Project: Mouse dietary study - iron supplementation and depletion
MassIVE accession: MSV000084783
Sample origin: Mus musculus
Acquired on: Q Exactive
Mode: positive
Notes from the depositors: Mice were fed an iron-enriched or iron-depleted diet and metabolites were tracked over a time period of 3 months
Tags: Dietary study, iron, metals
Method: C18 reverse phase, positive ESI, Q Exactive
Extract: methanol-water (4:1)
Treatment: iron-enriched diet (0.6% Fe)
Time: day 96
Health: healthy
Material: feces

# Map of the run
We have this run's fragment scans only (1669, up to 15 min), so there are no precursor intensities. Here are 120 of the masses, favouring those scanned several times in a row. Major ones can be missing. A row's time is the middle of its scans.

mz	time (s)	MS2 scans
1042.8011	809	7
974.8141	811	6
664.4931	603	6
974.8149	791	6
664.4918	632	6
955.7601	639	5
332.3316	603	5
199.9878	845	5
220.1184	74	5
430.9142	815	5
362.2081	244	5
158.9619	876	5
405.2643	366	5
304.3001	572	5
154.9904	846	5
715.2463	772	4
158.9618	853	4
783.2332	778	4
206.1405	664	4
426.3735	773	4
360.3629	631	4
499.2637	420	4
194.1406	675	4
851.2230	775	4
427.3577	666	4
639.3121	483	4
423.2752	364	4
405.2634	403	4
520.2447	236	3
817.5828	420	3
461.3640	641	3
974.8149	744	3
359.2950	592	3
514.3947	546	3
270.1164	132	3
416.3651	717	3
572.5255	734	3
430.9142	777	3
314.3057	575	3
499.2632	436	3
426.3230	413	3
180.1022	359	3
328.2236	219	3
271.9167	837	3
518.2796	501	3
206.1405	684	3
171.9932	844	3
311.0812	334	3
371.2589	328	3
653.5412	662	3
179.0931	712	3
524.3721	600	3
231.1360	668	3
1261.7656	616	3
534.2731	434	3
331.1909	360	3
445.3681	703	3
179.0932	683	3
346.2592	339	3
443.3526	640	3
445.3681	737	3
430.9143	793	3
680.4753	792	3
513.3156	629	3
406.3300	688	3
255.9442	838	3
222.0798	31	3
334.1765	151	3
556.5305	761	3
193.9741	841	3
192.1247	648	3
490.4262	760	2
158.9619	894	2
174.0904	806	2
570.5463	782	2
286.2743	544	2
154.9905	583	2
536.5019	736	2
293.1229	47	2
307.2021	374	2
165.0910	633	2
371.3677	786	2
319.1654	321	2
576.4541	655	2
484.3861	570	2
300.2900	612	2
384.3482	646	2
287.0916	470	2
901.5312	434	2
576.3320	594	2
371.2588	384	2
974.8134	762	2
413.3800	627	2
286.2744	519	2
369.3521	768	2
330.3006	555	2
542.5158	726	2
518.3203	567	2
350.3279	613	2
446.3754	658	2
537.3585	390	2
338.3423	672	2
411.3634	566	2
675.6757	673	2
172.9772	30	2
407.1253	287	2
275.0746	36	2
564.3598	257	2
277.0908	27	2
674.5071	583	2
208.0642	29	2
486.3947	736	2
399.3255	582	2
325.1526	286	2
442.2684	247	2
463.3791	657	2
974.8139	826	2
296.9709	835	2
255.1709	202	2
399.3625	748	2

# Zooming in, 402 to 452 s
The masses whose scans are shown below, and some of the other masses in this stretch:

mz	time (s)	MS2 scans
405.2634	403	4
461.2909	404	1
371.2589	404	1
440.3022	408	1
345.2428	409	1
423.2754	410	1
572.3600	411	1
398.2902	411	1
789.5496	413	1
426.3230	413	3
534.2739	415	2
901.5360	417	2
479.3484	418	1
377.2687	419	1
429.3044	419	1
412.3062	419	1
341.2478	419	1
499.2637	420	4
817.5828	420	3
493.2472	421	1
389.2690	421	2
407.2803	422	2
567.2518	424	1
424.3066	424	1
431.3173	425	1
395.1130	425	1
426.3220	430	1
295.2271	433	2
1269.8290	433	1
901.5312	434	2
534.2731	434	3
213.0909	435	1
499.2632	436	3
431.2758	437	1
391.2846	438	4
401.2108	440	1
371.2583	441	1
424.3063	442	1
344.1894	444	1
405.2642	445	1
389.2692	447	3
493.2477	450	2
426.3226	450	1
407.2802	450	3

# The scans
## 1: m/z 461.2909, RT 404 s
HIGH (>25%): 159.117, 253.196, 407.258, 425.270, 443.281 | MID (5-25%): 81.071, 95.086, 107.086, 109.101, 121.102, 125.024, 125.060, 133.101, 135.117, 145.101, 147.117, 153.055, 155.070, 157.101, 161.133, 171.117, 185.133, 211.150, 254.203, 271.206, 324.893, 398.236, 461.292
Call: The ion is C27H41O6+. Likely class: Steroids and steroid derivatives.

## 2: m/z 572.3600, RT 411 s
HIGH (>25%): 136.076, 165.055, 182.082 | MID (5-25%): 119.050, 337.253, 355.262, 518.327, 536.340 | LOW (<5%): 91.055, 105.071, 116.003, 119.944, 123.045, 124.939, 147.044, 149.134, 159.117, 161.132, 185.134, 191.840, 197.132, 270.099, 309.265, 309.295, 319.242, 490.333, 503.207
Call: C33H50NO7+; most likely C33H49NO7 as [M+H]+. No structure assigned. Likely class: Steroids and steroid derivatives.

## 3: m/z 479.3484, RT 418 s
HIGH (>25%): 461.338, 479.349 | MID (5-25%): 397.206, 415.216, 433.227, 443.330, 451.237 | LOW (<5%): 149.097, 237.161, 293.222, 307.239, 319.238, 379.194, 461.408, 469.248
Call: Losses from the precursor: H2O to 461.338. Tentative composition C27H47N2O5+.

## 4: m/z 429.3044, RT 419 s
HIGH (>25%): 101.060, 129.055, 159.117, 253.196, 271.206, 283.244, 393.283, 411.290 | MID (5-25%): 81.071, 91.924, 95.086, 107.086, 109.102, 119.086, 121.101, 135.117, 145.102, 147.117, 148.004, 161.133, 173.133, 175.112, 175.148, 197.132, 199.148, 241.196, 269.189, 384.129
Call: Tentative composition C23H42NO6+. The selected precursor is its M+1 isotope peak.

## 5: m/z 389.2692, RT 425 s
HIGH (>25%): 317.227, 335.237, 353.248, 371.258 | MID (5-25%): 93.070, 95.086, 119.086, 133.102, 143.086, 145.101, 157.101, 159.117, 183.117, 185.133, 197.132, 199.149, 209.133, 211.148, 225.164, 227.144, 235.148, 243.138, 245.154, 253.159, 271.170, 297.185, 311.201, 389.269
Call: The ion is C24H37O4+. Likely class: Steroids and steroid derivatives.

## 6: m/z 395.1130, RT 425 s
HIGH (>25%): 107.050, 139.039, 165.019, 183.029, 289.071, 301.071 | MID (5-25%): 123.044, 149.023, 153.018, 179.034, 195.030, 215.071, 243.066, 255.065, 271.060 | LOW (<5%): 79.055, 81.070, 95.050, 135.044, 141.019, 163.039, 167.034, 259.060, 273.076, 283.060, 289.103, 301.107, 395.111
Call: The ion is C22H19O7+. Likely class: Diarylheptanoids.

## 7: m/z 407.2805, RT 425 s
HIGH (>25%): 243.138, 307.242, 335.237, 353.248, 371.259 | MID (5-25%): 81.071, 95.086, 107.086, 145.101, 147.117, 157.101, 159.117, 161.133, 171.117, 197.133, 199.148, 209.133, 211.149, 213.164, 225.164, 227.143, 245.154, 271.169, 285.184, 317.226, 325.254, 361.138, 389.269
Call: Level 2: 3-alpha-7-beta-12-keto | C24H38O5 | [M+H]+ | CC(CCC(=O)O)C1CCC2C3C(O)CC4CC(O)CCC4(C)C3CC(=O)C12C. Compound class: Lipids and lipid-like molecules / Steroids and steroid derivatives.

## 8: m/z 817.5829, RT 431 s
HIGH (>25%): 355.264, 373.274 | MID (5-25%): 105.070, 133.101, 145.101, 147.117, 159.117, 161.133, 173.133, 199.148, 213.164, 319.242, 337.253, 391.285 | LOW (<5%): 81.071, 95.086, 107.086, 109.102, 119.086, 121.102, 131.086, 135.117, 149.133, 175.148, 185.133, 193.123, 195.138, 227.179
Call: The ion is C48H81O10+. Likely class: Steroids and steroid derivatives.

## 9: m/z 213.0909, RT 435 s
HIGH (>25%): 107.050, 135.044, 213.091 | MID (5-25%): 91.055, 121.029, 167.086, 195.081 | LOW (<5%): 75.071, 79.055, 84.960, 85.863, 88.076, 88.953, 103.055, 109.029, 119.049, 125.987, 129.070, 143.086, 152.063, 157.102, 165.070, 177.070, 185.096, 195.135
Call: The ion is C14H13O2+. Likely class: Stilbenes.

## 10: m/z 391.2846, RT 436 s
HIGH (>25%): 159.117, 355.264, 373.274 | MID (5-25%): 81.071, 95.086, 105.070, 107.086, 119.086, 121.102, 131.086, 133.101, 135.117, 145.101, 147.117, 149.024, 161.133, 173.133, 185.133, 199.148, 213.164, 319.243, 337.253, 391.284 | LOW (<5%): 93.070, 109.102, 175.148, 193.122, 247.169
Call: C24H39O4+; most likely C24H38O4 as [M+H]+. No structure assigned. Likely class: Steroids and steroid derivatives.
Candidates for C24H38O4 [M+H]+, with the chance of each:
- CC(CCC(=O)O)C1CCC2C3CC(=O)C4CC(O)CCC4(C)C3CCC12C, p=0.09
- 3beta,7beta-Dihydroxychol-5-en-24-oic Acid, CC(CCC(=O)O)C1CCC2C3C(O)C=C4CC(O)CCC4(C)C3CCC12C, p=0.05
- something else, p=0.86

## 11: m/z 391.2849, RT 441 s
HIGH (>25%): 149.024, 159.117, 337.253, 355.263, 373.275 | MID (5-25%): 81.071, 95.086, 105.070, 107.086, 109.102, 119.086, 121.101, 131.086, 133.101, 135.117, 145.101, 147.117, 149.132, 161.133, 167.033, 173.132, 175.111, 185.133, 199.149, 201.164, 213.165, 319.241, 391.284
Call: The ion is C24H39O4+. Likely class: Steroids and steroid derivatives.

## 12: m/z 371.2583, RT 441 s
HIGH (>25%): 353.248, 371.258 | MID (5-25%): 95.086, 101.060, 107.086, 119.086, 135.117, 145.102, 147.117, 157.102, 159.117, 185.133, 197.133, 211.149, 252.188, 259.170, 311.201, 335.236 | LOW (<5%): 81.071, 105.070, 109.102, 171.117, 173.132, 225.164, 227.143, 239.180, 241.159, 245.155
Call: The ion is C24H35O3+. Likely class: Steroids and steroid derivatives.

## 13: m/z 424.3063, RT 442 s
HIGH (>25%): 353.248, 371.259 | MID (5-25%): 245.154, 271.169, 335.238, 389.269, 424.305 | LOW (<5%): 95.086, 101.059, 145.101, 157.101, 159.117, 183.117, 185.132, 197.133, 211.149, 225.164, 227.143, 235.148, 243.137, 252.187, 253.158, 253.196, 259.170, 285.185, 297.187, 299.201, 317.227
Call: The ion is C24H42NO5+. Likely class: Steroids and steroid derivatives.

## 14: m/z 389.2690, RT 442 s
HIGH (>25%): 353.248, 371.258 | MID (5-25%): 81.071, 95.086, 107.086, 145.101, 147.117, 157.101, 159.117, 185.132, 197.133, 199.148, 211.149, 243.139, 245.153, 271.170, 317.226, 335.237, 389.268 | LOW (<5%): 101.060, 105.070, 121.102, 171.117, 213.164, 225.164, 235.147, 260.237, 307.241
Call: The ion is C24H37O4+. Likely class: Steroids and steroid derivatives.

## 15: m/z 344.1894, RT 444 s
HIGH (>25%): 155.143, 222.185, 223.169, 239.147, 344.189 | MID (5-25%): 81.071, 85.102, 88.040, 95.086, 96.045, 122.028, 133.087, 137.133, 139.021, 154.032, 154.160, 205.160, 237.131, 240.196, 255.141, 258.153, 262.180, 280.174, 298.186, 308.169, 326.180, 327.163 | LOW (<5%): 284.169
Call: C17H30NO4S+; most likely C17H29NO4S as [M+H]+. No structure assigned. Likely class: Carboxylic acids and derivatives.

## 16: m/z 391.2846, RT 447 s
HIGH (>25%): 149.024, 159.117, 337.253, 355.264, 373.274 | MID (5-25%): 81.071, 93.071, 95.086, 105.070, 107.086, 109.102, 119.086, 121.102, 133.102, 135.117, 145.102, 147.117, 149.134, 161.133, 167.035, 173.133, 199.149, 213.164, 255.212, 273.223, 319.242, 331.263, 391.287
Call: The ion is C24H39O4+. Likely class: Steroids and steroid derivatives.

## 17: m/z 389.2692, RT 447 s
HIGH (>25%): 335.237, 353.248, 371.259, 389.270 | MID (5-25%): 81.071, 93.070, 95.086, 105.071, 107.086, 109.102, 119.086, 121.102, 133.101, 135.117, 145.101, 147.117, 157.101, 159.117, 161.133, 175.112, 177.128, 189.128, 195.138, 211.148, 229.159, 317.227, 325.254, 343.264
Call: The ion is C24H37O4+. Likely class: Steroids and steroid derivatives.

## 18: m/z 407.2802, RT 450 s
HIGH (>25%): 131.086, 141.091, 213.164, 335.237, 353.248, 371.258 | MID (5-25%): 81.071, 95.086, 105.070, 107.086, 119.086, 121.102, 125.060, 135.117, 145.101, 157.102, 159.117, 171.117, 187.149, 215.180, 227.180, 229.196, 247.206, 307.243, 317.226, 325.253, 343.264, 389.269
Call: Tentative: 3-alpha-7-beta-12-keto (C24H38O5, [M+H]+), CC(CCC(=O)O)C1CCC2C3C(O)CC4CC(O)CCC4(C)C3CC(=O)C12C, or a close isomer. Ambiguous: CC(CCC(=O)O)C1CCC2C3C(=O)C(O)C4CC(O)CCC4(C)C3CCC12C fits too. Belongs to Steroids and steroid derivatives.

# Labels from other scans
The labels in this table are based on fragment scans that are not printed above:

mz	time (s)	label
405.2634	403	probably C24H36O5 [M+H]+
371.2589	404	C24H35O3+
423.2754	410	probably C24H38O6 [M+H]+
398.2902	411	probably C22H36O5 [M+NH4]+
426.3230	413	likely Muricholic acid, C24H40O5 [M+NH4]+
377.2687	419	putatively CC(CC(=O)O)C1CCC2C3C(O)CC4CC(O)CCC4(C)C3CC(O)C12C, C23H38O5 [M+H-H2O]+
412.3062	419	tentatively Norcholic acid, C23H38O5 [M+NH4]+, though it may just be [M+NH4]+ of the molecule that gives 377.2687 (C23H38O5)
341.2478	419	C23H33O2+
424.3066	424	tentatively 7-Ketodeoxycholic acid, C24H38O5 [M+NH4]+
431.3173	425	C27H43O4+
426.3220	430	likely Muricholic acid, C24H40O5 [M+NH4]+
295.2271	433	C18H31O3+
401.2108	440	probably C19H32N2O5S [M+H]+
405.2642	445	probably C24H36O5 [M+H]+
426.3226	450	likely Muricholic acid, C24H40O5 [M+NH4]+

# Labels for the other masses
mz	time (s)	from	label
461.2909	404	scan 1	C27H41O6+
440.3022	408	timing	probably [M+NH4]+ of the molecule that gives 423.2754 (C24H38O6)
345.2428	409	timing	probably [M+H-2H2O]+ of the molecule that gives 398.2902 (C22H36O5)
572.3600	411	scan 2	probably C33H49NO7 [M+H]+
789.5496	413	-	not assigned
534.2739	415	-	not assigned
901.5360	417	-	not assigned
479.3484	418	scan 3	tentatively C27H47N2O5+
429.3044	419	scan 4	perhaps an isotope peak of C23H42NO6+
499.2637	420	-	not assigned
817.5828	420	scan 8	C48H81O10+
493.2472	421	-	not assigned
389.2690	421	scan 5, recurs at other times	C24H37O4+ (perhaps background, or a peak's tail)
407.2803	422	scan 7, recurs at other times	putatively 3-alpha-7-beta-12-keto, C24H38O5 [M+H]+ (perhaps background, or a peak's tail)
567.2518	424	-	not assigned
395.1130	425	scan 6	C22H19O7+
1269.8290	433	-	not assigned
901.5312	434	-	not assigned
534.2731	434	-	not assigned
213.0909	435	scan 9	C14H13O2+
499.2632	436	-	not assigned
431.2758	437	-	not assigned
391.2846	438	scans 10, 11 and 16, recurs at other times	probably C24H38O4 [M+H]+ (perhaps background, or a peak's tail)
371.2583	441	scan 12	C24H35O3+
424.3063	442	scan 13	C24H42NO5+
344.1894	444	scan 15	probably C17H29NO4S [M+H]+
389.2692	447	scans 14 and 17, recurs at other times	C24H37O4+ (perhaps background, or a peak's tail)
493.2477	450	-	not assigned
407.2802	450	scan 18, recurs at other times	tentatively 3-alpha-7-beta-12-keto or an isomer, C24H38O5 [M+H]+ (perhaps background, or a peak's tail)

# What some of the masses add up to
- At 410 s, 2 masses probably come from one molecule, C24H38O6: 423.2754 [M+H]+ and 440.3022 [M+NH4]+.
- At 411 s, 2 masses probably come from one molecule, C22H36O5: 398.2902 [M+NH4]+ and 345.2428 [M+H-2H2O]+.